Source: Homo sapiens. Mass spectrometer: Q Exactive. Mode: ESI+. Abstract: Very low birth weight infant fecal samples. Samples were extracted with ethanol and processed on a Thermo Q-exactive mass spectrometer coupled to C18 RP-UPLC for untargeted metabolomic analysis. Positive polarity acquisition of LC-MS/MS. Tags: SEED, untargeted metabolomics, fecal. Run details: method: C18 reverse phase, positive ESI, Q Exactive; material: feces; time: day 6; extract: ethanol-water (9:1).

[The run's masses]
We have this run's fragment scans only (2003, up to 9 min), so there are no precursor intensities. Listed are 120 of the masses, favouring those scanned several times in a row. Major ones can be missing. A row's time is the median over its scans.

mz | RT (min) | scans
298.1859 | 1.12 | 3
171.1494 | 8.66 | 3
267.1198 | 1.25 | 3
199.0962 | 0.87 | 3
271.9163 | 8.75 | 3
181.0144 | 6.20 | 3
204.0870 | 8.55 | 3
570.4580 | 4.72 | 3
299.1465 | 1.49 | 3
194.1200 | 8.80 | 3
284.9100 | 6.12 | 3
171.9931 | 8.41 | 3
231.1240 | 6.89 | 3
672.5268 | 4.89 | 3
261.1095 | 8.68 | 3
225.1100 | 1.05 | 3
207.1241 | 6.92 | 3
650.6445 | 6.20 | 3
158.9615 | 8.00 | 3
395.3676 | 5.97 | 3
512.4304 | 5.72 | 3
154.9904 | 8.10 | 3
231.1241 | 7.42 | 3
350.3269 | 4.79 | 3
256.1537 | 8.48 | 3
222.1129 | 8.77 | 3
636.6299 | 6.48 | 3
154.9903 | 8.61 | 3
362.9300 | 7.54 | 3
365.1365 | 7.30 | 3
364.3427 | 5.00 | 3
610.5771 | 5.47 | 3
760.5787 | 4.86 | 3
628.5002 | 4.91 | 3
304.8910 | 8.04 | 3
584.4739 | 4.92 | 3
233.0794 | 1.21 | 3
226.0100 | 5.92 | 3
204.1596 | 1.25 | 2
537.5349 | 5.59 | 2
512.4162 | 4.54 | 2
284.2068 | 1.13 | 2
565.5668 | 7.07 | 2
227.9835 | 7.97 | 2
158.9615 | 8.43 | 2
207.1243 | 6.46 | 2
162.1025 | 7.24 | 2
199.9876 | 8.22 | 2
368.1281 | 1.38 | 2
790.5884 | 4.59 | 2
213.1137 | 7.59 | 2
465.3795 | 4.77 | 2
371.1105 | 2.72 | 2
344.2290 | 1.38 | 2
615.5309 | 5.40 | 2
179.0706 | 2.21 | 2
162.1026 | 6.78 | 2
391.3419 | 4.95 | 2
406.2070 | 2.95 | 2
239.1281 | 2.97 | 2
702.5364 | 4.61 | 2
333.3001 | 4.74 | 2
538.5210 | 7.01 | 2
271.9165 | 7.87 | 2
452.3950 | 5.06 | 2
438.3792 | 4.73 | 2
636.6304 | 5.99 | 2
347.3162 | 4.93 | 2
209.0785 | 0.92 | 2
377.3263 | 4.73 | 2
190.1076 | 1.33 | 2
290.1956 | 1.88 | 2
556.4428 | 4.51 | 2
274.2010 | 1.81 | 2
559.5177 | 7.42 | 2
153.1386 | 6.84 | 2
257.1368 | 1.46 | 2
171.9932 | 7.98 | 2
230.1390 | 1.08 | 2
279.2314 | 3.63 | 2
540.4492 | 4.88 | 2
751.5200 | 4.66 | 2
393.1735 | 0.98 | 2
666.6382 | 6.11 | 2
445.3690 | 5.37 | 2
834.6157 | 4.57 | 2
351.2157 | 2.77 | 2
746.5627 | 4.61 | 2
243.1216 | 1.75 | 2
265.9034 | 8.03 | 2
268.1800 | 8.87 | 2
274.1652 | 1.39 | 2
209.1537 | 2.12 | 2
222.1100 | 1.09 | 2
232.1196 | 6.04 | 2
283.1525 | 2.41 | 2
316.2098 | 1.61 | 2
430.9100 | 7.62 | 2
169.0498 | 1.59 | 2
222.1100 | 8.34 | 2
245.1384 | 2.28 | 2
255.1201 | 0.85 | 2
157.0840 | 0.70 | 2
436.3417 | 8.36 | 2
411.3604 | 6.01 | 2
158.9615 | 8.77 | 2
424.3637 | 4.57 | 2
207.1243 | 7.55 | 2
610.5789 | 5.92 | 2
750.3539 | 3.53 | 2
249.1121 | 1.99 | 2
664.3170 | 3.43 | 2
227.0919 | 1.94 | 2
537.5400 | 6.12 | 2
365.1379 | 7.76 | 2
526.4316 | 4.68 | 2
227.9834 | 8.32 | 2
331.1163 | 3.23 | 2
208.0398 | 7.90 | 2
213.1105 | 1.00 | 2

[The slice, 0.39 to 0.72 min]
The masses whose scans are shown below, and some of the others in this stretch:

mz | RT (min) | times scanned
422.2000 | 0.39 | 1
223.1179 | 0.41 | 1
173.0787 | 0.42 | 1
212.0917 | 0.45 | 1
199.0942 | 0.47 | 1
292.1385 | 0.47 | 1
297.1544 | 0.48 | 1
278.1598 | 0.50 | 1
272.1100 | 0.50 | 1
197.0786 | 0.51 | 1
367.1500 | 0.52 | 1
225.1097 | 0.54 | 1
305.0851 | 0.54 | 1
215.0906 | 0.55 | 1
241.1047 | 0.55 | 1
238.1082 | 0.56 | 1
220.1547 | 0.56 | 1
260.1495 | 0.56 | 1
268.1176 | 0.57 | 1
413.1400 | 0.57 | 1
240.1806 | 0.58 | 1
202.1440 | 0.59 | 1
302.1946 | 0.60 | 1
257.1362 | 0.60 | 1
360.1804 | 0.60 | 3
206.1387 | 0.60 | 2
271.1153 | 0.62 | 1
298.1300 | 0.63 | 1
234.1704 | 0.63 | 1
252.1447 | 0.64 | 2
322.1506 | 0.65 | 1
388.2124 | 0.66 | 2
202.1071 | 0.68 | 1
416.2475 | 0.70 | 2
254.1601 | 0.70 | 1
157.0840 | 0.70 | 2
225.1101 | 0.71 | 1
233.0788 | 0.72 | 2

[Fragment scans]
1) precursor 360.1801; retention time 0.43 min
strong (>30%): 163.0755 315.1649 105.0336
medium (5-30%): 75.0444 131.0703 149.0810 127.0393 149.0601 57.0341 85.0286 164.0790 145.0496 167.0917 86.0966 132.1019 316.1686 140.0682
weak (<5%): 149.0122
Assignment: Ion formula probably C20H26NO5+. Estimated probability 0.64.
Annotated peaks: m/z 167.0917 C6H15O5+; m/z 163.0755 C10H11O2+; m/z 149.0810 C6H13O4+; m/z 149.0601 C9H9O2+; m/z 145.0496 C6H9O4+; m/z 132.1019 C6H14NO2+; m/z 131.0703 C6H11O3+; m/z 127.0393 C6H7O3+; m/z 105.0336 C7H5O+; m/z 86.0966 C5H12N+; m/z 85.0286 C4H5O2+; m/z 75.0444 C3H7O2+; m/z 57.0341 C3H5O+

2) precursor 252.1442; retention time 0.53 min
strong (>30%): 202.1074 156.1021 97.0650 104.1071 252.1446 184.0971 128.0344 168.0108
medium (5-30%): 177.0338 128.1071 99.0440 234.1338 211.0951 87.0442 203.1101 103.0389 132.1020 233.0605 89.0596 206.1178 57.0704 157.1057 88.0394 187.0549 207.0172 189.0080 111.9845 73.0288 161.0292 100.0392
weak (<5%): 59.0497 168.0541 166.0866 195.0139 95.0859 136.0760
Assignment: Ion formula probably C10H22NO6+. Another ion of the same compound would help confirm this. Estimated probability 0.66.
Annotated peaks: m/z 252.1446 precursor; m/z 234.1338 C10H20NO5+ (H2O lost); m/z 202.1074 C9H16NO4+; m/z 184.0971 C9H14NO3+; m/z 166.0866 C9H12NO2+; m/z 156.1021 C8H14NO2+; m/z 136.0760 C8H10NO+; m/z 132.1020 C6H14NO2+; m/z 128.1071 C7H14NO+; m/z 128.0344 C5H6NO3+; m/z 104.1071 C5H14NO+; m/z 103.0389 C4H7O3+; m/z 100.0392 C4H6NO2+; m/z 99.0440 C5H7O2+; m/z 97.0650 C6H9O+; m/z 95.0859 C7H11+; m/z 89.0596 C4H9O2+; m/z 88.0394 C3H6NO2+; m/z 87.0442 C4H7O2+; m/z 73.0288 C3H5O2+; m/z 59.0497 C3H7O+; m/z 57.0704 C4H9+

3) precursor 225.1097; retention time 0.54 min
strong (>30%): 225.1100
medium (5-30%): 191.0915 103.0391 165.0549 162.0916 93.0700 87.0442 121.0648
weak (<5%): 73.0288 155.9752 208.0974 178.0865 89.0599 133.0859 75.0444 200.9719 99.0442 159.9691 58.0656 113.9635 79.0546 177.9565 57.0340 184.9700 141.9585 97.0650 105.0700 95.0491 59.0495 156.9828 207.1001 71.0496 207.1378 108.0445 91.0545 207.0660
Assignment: C10H18NaO4+; most likely C10H18O4 as [M+Na]+. No structure assigned.

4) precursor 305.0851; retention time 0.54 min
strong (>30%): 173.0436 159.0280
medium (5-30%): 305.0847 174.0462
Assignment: C11H14N4NaO5+; most likely C11H14N4O5 as [M+Na]+. No structure assigned. Estimated probability 0.85.
Ranked candidates for C11H14N4O5 [M+Na]+: 1-Methylinosine, Cn1cnc2c(ncn2C2OC(CO)C(O)C2O)c1=O 7%; 6-O-methylinosine, COc1ncnc2c1ncn2C1OC(CO)C(O)C1O 3%; none of these 90%
Annotated peaks: m/z 305.0847 precursor; m/z 173.0436 C6H6N4NaO+; m/z 159.0280 C5H4N4NaO+

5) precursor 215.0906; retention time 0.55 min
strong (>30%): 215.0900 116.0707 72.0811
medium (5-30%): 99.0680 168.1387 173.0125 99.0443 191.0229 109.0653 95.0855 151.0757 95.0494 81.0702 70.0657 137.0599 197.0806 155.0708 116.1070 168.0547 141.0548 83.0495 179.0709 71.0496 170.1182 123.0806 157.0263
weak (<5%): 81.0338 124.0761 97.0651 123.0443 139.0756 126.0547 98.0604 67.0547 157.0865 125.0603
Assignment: Precursor loses H2O to 197.0806, C2H4O2 to 155.0708, CH2O2 + H2O to 151.0757, C5H8O4 to 83.0495. Fragments with one fitting formula: 157.0865 C8H13O3+, 155.0708 C8H11O3+, 141.0548 C7H9O3+, 125.0603 C7H9O2+, 124.0761 C7H10NO+, 123.0806 C8H11O+, 123.0443 C7H7O2+, 109.0653 C7H9O+, 99.0443 C5H7O2+, 98.0604 C5H8NO+, 97.0651 C6H9O+, 95.0855 C7H11+, 95.0494 C6H7O+, 83.0495 C5H7O+, 81.0702 C6H9+, 81.0338 C5H5O+, 72.0811 C4H10N+, 71.0496 C4H7O+, 70.0657 C4H8N+, 67.0547 C5H7+. Formula: undetermined. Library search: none.

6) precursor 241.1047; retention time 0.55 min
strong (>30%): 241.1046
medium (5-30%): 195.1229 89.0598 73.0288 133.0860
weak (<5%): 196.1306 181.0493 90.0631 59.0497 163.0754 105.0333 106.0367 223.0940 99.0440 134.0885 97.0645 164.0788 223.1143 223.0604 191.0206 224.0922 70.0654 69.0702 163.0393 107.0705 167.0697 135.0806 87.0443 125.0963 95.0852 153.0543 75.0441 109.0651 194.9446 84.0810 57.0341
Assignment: Ion formula probably C10H18NaO5+. Another ion of the same compound would help confirm this. Estimated probability 0.71.
Annotated peaks: m/z 241.1046 precursor; m/z 223.0940 C10H16NaO4+ (H2O lost); m/z 167.0697 C9H11O3+; m/z 163.0754 C10H11O2+; m/z 153.0543 C8H9O3+; m/z 135.0806 C9H11O+; m/z 133.0860 C6H13O3+; m/z 125.0963 C8H13O+; m/z 109.0651 C7H9O+; m/z 107.0705 C4H11O3+; m/z 105.0333 C7H5O+; m/z 99.0440 C5H7O2+; m/z 97.0645 C6H9O+; m/z 95.0852 C7H11+; m/z 89.0598 C4H9O2+; m/z 87.0443 C4H7O2+; m/z 75.0441 C3H7O2+; m/z 73.0288 C3H5O2+; m/z 69.0702 C5H9+; m/z 59.0497 C3H7O+; m/z 57.0341 C3H5O+

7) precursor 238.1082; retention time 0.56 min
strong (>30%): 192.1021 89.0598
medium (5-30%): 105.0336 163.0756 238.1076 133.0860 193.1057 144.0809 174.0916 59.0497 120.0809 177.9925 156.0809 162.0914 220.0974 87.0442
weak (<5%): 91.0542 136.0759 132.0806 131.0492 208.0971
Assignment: C12H16NO4+; most likely C12H15NO4 as [M+H]+. No structure assigned. Estimated probability 0.96. Likely class: Carboxylic acids and derivatives.
Annotated peaks: m/z 238.1076 precursor; m/z 220.0974 C12H14NO3+ (H2O lost); m/z 208.0971 C11H14NO3+ (CH2O lost); m/z 192.1021 C11H14NO2+ (CH2O2 lost); m/z 174.0916 C11H12NO+ (CH2O2 + H2O lost); m/z 163.0756 C10H11O2+ (C2H5NO2 lost); m/z 162.0914 C10H12NO+ (C2H4O3 lost); m/z 156.0809 C11H10N+; m/z 144.0809 C10H10N+ (C2H6O4 lost); m/z 136.0759 C8H10NO+; m/z 133.0860 C6H13O3+; m/z 132.0806 C9H10N+; m/z 131.0492 C9H7O+; m/z 120.0809 C8H10N+; m/z 105.0336 C7H5O+; m/z 91.0542 C7H7+; m/z 89.0598 C4H9O2+; m/z 87.0442 C4H7O2+; m/z 59.0497 C3H7O+

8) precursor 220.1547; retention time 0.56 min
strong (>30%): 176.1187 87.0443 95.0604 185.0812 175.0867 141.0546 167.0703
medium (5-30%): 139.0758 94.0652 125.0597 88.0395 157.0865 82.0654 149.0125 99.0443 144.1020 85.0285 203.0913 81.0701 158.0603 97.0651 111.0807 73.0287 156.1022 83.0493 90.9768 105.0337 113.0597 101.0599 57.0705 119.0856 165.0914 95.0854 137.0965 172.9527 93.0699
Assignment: Comes out with scan 3, and the two masses fit one molecule, C10H18O4, as [M+Na]+ there and [M+NH4]+ here. So this ion is probably C10H22NO4+.

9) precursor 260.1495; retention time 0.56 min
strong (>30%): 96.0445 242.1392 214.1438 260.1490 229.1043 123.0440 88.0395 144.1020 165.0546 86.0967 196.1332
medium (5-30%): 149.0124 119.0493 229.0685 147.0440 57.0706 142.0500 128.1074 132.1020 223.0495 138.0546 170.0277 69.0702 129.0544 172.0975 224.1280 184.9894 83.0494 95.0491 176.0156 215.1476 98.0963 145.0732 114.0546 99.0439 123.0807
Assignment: Composition C12H22NO5+; not identified further. Estimated probability 1.00.
Annotated peaks: m/z 260.1490 precursor; m/z 242.1392 C12H20NO4+ (H2O lost); m/z 224.1280 C12H18NO3+ (2 H2O lost); m/z 214.1438 C11H20NO3+ (CH2O2 lost); m/z 196.1332 C11H18NO2+ (CH2O2 + H2O lost); m/z 172.0975 C8H14NO3+ (C4H8O2 lost); m/z 165.0546 C9H9O3+; m/z 147.0440 C9H7O2+; m/z 144.1020 C7H14NO2+; m/z 142.0500 C6H8NO3+; m/z 138.0546 C7H8NO2+; m/z 132.1020 C6H14NO2+; m/z 129.0544 C6H9O3+; m/z 128.1074 C7H14NO+; m/z 123.0807 C8H11O+; m/z 123.0440 C7H7O2+; m/z 119.0493 C8H7O+; m/z 114.0546 C5H8NO2+; m/z 99.0439 C5H7O2+; m/z 98.0963 C6H12N+; m/z 96.0445 C5H6NO+; m/z 95.0491 C6H7O+; m/z 88.0395 C3H6NO2+; m/z 86.0967 C5H12N+; m/z 83.0494 C5H7O+; m/z 69.0702 C5H9+; m/z 57.0706 C4H9+

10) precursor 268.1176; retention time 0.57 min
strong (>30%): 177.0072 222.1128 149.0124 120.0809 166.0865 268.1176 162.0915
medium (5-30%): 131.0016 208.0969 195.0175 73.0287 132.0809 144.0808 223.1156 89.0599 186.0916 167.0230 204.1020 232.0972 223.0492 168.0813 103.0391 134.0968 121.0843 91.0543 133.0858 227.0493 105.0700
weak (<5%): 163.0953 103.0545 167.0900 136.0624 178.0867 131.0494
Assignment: Likely calcium adduct ion: CaC10H23NO3Na+. Estimated probability 0.57.

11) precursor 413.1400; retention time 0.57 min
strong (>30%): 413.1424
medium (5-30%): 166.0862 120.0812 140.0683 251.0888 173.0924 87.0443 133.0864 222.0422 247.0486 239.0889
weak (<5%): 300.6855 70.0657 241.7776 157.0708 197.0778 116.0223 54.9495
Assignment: Precursor loses C6H10O5 to 251.0888. Fragments with one fitting formula: 173.0924 C7H13N2O3+, 133.0864 C6H13O3+, 120.0812 C8H10N+, 87.0443 C4H7O2+, 70.0657 C4H8N+. Formula: undetermined. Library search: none.

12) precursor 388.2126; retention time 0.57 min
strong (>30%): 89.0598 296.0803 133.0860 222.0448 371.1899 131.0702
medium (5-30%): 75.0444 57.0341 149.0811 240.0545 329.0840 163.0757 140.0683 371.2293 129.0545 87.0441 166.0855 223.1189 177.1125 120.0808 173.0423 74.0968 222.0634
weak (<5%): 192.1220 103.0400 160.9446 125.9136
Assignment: Ion formula probably C22H30NO5+. A better scan would help confirm this. Estimated probability 0.77.
Annotated peaks: m/z 166.0855 C9H12NO2+; m/z 163.0757 C10H11O2+; m/z 149.0811 C6H13O4+; m/z 131.0702 C6H11O3+; m/z 129.0545 C6H9O3+; m/z 120.0808 C8H10N+; m/z 103.0400 C4H7O3+; m/z 87.0441 C4H7O2+; m/z 75.0444 C3H7O2+; m/z 74.0968 C4H12N+; m/z 57.0341 C3H5O+

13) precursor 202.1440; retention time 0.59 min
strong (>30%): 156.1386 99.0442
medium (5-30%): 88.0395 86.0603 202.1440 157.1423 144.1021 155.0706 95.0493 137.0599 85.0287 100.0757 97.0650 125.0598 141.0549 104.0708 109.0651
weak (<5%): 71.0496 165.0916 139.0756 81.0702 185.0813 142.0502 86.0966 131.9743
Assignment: C10H20NO3+; most likely C10H19NO3 as [M+H]+. No structure assigned. Estimated probability 0.91.
Annotated peaks: m/z 202.1440 precursor; m/z 156.1386 C9H18NO+ (CH2O2 lost); m/z 144.1021 C7H14NO2+ (C3H6O lost); m/z 139.0756 C8H11O2+; m/z 125.0598 C7H9O2+; m/z 109.0651 C7H9O+; m/z 104.0708 C4H10NO2+ (C6H10O lost); m/z 100.0757 C5H10NO+; m/z 99.0442 C5H7O2+; m/z 97.0650 C6H9O+; m/z 95.0493 C6H7O+; m/z 88.0395 C3H6NO2+; m/z 86.0966 C5H12N+; m/z 86.0603 C4H8NO+; m/z 85.0287 C4H5O2+; m/z 81.0702 C6H9+; m/z 71.0496 C4H7O+

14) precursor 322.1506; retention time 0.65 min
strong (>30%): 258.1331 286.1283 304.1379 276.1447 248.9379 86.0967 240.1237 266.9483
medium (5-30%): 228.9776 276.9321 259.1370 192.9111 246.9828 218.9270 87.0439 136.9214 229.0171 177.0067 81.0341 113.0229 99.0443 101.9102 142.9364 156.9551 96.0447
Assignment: C13H24NO8+; most likely C13H23NO8 as [M+H]+. No structure assigned. Estimated probability 0.97.
Annotated peaks: m/z 304.1379 C13H22NO7+ (H2O lost); m/z 286.1283 C13H20NO6+ (2 H2O lost); m/z 276.1447 C12H22NO6+ (CH2O2 lost); m/z 258.1331 C12H20NO5+ (CH2O2 + H2O lost); m/z 240.1237 C12H18NO4+; m/z 113.0229 C5H5O3+; m/z 99.0443 C5H7O2+; m/z 96.0447 C5H6NO+; m/z 87.0439 C4H7O2+; m/z 86.0967 C5H12N+; m/z 81.0341 C5H5O+

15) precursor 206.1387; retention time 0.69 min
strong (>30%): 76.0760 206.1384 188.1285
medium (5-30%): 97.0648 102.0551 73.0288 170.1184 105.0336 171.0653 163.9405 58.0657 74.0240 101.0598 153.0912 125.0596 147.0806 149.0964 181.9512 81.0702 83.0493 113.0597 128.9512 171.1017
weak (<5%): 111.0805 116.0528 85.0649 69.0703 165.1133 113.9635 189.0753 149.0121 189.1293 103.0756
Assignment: Composition C9H20NO4+; not identified further. Estimated probability 1.00.
Annotated peaks: m/z 206.1384 precursor; m/z 188.1285 C9H18NO3+ (H2O lost); m/z 171.1017 C9H15O3+ (H2O + NH3 lost); m/z 170.1184 C9H16NO2+ (2 H2O lost); m/z 165.1133 C7H17O4+ (C2H3N lost); m/z 153.0912 C9H13O2+ (2 H2O + NH3 lost); m/z 125.0596 C7H9O2+; m/z 113.0597 C6H9O2+; m/z 111.0805 C7H11O+; m/z 105.0336 C7H5O+; m/z 103.0756 C5H11O2+; m/z 102.0551 C4H8NO2+; m/z 101.0598 C5H9O2+; m/z 97.0648 C6H9O+; m/z 85.0649 C5H9O+; m/z 83.0493 C5H7O+; m/z 81.0702 C6H9+; m/z 76.0760 C3H10NO+; m/z 74.0240 C2H4NO2+; m/z 73.0288 C3H5O2+; m/z 69.0703 C5H9+; m/z 58.0657 C3H8N+

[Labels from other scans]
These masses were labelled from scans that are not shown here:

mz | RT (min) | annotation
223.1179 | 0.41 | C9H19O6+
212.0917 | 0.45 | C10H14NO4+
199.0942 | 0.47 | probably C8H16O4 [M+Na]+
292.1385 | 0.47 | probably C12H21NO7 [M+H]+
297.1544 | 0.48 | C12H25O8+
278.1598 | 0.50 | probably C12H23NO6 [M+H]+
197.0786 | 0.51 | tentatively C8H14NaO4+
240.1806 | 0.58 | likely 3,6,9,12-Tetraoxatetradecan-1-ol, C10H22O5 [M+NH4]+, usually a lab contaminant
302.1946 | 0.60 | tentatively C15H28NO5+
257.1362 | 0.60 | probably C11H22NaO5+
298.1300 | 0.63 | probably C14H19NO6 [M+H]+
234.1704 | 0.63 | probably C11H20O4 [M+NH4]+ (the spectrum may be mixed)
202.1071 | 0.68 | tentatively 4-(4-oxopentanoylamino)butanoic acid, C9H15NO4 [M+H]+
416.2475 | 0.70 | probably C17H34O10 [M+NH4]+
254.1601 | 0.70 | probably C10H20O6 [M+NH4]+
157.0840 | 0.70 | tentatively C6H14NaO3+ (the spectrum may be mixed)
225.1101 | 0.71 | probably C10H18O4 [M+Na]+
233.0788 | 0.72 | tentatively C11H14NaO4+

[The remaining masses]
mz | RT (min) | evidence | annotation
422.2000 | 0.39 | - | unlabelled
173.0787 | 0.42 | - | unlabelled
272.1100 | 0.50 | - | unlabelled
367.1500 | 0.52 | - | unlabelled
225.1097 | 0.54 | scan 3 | probably C10H18O4 [M+Na]+
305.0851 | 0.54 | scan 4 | probably C11H14N4O5 [M+Na]+
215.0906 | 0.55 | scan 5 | unlabelled
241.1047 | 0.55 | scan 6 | tentatively C10H18NaO5+
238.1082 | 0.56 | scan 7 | probably C12H15NO4 [M+H]+
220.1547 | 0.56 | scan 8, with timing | probably [M+NH4]+ of the molecule that gives 225.1097 (C10H18O4)
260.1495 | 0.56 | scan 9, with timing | probably [M+H-H2O]+ of the molecule that gives 278.1598 (C12H23NO6)
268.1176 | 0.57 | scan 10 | probably a calcium adduct ion
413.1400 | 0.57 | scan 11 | unlabelled
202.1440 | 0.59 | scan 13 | probably C10H19NO3 [M+H]+
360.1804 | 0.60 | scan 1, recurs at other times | tentatively C20H26NO5+ (perhaps background, or a peak's tail)
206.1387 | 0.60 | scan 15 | C9H20NO4+
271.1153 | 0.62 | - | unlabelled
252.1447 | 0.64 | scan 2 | tentatively C10H22NO6+
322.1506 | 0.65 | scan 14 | probably C13H23NO8 [M+H]+
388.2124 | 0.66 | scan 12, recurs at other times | tentatively C22H30NO5+ (perhaps background, or a peak's tail)

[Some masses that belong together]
- At 0.50 min, 2 masses probably come from one molecule, C12H23NO6: 278.1598 [M+H]+ and 260.1495 [M+H-H2O]+.
- At 0.54 min, 2 masses probably come from one molecule, C10H18O4: 225.1097 [M+Na]+ and 220.1547 [M+NH4]+.